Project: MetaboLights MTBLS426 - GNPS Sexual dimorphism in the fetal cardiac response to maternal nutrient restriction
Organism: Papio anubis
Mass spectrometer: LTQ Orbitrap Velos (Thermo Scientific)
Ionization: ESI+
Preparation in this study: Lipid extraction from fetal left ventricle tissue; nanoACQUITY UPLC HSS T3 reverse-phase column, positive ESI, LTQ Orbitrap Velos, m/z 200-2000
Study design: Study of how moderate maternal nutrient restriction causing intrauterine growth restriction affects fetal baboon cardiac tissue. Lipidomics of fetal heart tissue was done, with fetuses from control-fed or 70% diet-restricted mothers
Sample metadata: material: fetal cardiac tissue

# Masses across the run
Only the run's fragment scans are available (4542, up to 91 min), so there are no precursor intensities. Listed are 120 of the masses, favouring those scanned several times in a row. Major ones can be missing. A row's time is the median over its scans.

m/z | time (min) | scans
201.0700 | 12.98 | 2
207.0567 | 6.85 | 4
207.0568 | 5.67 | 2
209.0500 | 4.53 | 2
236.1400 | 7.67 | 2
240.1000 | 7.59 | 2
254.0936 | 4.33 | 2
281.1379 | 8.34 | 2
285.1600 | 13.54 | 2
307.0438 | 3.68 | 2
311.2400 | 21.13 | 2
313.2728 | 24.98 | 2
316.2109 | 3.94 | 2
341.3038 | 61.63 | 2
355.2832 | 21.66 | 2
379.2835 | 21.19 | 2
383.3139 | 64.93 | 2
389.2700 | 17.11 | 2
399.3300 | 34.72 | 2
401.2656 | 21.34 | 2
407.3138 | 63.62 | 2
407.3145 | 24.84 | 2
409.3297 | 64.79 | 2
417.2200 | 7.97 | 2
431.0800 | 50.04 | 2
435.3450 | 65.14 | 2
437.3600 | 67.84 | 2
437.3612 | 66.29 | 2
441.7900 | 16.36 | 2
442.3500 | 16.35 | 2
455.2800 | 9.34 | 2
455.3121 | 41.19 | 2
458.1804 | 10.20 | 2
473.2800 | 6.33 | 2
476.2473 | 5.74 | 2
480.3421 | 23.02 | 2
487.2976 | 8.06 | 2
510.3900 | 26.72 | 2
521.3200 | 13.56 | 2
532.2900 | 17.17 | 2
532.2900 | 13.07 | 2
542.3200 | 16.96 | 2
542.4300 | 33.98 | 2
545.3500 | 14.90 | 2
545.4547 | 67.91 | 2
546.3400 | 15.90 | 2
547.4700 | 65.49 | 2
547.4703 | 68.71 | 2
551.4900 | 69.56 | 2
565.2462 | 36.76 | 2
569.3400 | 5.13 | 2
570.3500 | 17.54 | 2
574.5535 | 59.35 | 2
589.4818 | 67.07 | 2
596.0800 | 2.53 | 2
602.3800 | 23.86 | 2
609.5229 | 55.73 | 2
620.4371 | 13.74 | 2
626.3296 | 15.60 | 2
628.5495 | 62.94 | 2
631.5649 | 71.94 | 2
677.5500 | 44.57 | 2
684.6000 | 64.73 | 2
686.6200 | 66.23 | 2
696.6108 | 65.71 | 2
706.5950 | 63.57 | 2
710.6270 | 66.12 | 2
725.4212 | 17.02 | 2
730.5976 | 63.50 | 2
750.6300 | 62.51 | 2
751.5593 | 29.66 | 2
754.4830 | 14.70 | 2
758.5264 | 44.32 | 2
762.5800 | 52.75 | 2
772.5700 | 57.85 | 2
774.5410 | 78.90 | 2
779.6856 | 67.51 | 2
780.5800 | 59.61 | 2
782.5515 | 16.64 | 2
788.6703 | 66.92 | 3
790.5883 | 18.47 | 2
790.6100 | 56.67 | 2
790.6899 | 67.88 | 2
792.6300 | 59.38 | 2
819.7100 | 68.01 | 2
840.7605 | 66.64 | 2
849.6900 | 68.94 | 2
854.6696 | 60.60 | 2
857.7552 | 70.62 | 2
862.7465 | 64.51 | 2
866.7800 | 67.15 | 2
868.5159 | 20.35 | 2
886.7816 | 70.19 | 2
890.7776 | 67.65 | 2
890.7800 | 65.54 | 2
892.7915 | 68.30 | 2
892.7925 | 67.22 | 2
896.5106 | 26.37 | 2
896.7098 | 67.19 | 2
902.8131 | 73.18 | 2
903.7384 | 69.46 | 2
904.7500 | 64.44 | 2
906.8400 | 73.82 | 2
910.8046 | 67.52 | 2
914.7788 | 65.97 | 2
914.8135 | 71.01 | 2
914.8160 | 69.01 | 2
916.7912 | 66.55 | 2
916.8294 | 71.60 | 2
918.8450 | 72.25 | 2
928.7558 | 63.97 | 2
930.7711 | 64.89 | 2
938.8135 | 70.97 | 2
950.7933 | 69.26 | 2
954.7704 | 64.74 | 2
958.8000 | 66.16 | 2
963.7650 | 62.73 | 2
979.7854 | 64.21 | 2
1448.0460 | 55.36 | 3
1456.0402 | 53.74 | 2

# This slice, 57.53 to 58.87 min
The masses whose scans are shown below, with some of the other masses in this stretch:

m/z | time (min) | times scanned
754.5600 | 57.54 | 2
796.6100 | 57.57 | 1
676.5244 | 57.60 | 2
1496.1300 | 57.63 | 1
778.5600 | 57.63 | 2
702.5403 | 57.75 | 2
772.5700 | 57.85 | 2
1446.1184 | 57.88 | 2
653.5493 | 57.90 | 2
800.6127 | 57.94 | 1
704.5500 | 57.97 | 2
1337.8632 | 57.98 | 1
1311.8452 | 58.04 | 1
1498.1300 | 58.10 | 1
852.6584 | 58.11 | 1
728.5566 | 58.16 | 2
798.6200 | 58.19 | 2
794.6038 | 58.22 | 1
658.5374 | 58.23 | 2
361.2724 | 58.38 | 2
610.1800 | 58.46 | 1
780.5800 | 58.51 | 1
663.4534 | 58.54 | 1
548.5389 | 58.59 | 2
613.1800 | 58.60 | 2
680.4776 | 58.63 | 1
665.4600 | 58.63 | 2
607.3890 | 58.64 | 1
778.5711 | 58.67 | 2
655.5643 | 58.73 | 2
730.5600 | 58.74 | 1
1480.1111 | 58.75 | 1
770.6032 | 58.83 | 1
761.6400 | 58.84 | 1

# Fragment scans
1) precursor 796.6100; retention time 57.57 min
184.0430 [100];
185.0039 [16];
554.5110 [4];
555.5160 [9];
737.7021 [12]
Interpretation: Tentatively the lipid PC 38:3 (C46H86NO8P, [M+H-H2O]+). The selected precursor is its M+2 isotope peak. (p = 0.56)

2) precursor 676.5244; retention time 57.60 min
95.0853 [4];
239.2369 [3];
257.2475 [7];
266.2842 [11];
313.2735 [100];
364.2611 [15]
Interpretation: Likely formula C37H74NO7P ([M+H]+, ion C37H75NO7P+). (p = 0.99). Class: Glycerophospholipids.
Fragment ions: 257.2475: C16H33O2+; 266.2842: C18H36N+; 313.2735: C19H37O3+

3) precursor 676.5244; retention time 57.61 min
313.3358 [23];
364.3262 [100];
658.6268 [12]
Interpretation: Composition C37H75NO7P+; not identified further. (p = 0.97) Class: Glycerophospholipids. A better scan would help confirm this.

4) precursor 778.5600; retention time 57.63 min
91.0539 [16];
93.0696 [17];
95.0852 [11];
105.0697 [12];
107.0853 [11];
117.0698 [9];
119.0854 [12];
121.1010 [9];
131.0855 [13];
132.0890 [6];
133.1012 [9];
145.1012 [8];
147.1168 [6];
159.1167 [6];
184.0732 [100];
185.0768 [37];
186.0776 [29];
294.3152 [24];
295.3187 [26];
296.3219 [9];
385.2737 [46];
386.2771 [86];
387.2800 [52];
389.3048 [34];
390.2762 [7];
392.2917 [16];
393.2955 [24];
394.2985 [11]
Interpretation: Fragments with one fitting formula: 159.1167 C12H15+, 147.1168 C11H15+, 145.1012 C11H13+, 133.1012 C10H13+, 131.0855 C10H11+, 121.1010 C9H13+, 119.0854 C9H11+, 117.0698 C9H9+, 107.0853 C8H11+, 105.0697 C8H9+, 95.0852 C7H11+, 93.0696 C7H9+, 91.0539 C7H7+.

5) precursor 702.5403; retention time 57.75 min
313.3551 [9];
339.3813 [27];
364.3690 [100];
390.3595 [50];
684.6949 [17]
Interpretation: Composition C39H77NO7P+; not identified further. (p = 0.97). Class: Glycerophospholipids. A better scan would help confirm this.
Fragment ions: 390.3595: C22H48NO4+

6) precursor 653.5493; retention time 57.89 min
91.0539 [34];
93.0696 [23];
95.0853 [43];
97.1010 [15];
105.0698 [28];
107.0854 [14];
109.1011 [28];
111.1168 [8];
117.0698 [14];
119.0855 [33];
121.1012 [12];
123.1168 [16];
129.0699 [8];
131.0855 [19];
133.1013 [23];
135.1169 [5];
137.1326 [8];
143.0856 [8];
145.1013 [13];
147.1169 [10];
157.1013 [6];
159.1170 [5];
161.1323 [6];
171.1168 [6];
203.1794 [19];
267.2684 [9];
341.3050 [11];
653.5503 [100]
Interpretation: Composition C43H73O4+; not identified further. (p = 0.98).
Fragment ions: 91.0539: C7H7+; 93.0696: C7H9+; 95.0853: C7H11+; 97.1010: C7H13+; 105.0698: C8H9+; 107.0854: C8H11+; 109.1011: C8H13+; 111.1168: C8H15+; 117.0698: C9H9+; 119.0855: C9H11+; 121.1012: C9H13+; 123.1168: C9H15+; 129.0699: C10H9+; 131.0855: C10H11+; 133.1013: C10H13+; 135.1169: C10H15+; 137.1326: C10H17+; 143.0856: C11H11+; 145.1013: C11H13+; 147.1169: C11H15+; 157.1013: C12H13+; 159.1170: C12H15+; 161.1323: C12H17+; 171.1168: C13H15+; 203.1794: C15H23+; 267.2684: C18H35O+; 341.3050: C21H41O3+; 653.5503: C43H73O4+ (precursor)

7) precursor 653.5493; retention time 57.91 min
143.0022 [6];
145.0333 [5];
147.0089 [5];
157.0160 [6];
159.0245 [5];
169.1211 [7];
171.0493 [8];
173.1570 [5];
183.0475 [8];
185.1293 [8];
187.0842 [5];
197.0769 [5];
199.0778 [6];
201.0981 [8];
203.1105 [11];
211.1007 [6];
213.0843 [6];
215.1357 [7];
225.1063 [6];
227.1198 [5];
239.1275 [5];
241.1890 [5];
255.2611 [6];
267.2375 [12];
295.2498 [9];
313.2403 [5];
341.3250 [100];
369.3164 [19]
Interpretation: Composition C43H73O4+; not identified further. A better scan would help confirm this. Some main peaks are unassigned, so the spectrum may be mixed.

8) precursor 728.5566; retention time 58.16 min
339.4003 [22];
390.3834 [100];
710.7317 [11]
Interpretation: Tentatively the lipid PE 36:1 (C41H80NO8P, [M+H-H2O]+). (p = 0.53)

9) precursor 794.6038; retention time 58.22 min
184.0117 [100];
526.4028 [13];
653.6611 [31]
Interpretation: Ion formula probably C46H85NO7P+.

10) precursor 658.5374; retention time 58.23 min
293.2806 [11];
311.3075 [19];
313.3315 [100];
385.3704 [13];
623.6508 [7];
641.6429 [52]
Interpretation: Composition C41H72NO5+; not identified further. A better scan would help confirm this.

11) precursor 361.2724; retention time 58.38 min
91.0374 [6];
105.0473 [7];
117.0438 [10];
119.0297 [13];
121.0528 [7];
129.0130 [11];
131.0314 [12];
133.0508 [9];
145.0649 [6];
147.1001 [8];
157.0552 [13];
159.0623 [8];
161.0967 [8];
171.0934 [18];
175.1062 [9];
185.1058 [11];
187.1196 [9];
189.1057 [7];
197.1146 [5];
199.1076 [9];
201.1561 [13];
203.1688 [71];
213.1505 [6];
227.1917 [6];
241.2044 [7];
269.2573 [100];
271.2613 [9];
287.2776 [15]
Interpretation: Ion formula probably C23H37O3+. Some main peaks are unassigned, so the spectrum may be mixed.

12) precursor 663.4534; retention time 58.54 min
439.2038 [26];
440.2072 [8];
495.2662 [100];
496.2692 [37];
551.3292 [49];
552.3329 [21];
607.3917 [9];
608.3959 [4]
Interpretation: Likely Tris(2,4-di-tert-butylphenyl)phosphate, CC(C)(C)c1ccc(OP(=O)(Oc2ccc(C(C)(C)C)cc2C(C)(C)C)Oc2ccc(C(C)(C)C)cc2C(C)(C)C)c(C(C)(C)C)c1 (C42H63O4P, [M+H]+). (p = 0.84).
Fragment ions: 439.2038: C26H32O4P+; 495.2662: C30H40O4P+; 551.3292: C34H48O4P+; 607.3917: C38H56O4P+ (loss of C4H8)
Structure candidates for C42H63O4P [M+H]+, most likely first: Tris(2,4-di-tert-butylphenyl)phosphate, CC(C)(C)c1ccc(OP(=O)(Oc2ccc(C(C)(C)C)cc2C(C)(C)C)Oc2ccc(C(C)(C)C)cc2C(C)(C)C)c(C(C)(C)C)c1 (84%); none of these (16%)

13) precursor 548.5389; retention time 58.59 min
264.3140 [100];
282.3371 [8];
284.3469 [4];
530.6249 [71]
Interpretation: Composition C36H70NO2+; not identified further. A better scan would help confirm this. Some main peaks are unassigned, so the spectrum may be mixed.

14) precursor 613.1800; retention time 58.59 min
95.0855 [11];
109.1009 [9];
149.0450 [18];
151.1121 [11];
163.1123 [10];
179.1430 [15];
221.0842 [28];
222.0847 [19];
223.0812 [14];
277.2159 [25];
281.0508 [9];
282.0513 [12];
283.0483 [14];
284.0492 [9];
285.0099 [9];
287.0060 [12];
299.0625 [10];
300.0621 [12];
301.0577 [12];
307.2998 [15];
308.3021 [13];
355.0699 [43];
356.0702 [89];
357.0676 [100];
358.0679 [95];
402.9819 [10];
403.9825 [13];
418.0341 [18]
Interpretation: Fragments with one fitting formula: 163.1123 C11H15O+, 151.1121 C10H15O+, 109.1009 C8H13+, 95.0855 C7H11+.

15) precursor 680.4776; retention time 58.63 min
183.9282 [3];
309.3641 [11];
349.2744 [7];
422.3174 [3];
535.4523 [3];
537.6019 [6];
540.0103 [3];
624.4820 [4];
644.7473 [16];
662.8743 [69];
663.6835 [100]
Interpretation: Ion formula probably C42H67NO4P+. Another ion of the same compound would help confirm this. Some main peaks are unassigned, so the spectrum may be mixed.

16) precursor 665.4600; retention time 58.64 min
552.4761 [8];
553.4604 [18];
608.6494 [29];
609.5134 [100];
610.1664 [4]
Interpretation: Ion formula probably C42H64O4P+. The selected precursor is its M+2 isotope peak.

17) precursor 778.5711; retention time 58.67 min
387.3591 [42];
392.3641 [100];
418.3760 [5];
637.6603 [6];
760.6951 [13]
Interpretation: Composition C45H81NO7P+; not identified further. (p = 0.98) Class: Glycerophospholipids. A better scan would help confirm this.

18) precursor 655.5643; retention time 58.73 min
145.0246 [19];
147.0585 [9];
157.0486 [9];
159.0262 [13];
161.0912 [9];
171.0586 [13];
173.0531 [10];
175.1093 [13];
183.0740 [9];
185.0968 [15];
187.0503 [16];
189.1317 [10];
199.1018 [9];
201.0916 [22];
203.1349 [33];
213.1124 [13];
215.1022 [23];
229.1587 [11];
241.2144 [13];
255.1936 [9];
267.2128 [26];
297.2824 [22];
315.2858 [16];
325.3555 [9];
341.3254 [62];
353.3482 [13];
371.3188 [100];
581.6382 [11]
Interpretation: Composition C43H75O4+; not identified further. A better scan would help confirm this. Some main peaks are unassigned, so the spectrum may be mixed.

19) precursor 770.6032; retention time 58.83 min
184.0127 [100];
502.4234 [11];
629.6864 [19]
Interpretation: Ion formula probably C44H85NO7P+. (p = 0.81).
Fragment ions: 502.4234: C32H56NO3+

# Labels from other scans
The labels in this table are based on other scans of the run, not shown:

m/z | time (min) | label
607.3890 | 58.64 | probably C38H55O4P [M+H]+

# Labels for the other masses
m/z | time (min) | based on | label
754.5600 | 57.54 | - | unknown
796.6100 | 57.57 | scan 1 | perhaps an isotope peak of C46H85NO7P+
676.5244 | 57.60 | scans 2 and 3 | probably C37H74NO7P [M+H]+
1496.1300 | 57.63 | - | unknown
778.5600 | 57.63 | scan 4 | unknown
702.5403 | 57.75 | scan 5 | probably C39H77NO7P+
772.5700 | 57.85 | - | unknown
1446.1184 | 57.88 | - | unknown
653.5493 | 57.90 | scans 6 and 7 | C43H73O4+
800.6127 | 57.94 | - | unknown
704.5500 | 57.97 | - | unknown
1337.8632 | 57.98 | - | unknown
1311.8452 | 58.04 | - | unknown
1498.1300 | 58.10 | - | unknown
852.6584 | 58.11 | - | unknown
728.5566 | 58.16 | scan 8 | tentatively PE 36:1, C41H80NO8P [M+H-H2O]+
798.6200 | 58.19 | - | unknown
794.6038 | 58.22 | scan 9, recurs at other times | tentatively C46H85NO7P+ (perhaps background, or a peak's tail)
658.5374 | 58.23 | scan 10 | probably C41H72NO5+
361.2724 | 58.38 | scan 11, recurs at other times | tentatively C23H37O3+ (the spectrum may be mixed) (perhaps background, or a peak's tail)
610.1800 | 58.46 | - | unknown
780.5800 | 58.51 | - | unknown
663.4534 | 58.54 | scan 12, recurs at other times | likely Tris(2,4-di-tert-butylphenyl)phosphate, C42H63O4P [M+H]+, usually a lab contaminant (perhaps background, or a peak's tail)
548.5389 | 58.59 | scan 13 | probably C36H70NO2+ (the spectrum may be mixed)
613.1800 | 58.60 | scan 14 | unknown
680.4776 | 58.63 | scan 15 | tentatively C42H67NO4P+ (the spectrum may be mixed)
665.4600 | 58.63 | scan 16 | perhaps an isotope peak of C42H64O4P+
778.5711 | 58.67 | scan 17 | probably C45H81NO7P+
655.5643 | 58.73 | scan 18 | probably C43H75O4+ (the spectrum may be mixed)
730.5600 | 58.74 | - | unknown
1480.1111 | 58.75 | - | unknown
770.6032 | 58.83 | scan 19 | tentatively C44H85NO7P+
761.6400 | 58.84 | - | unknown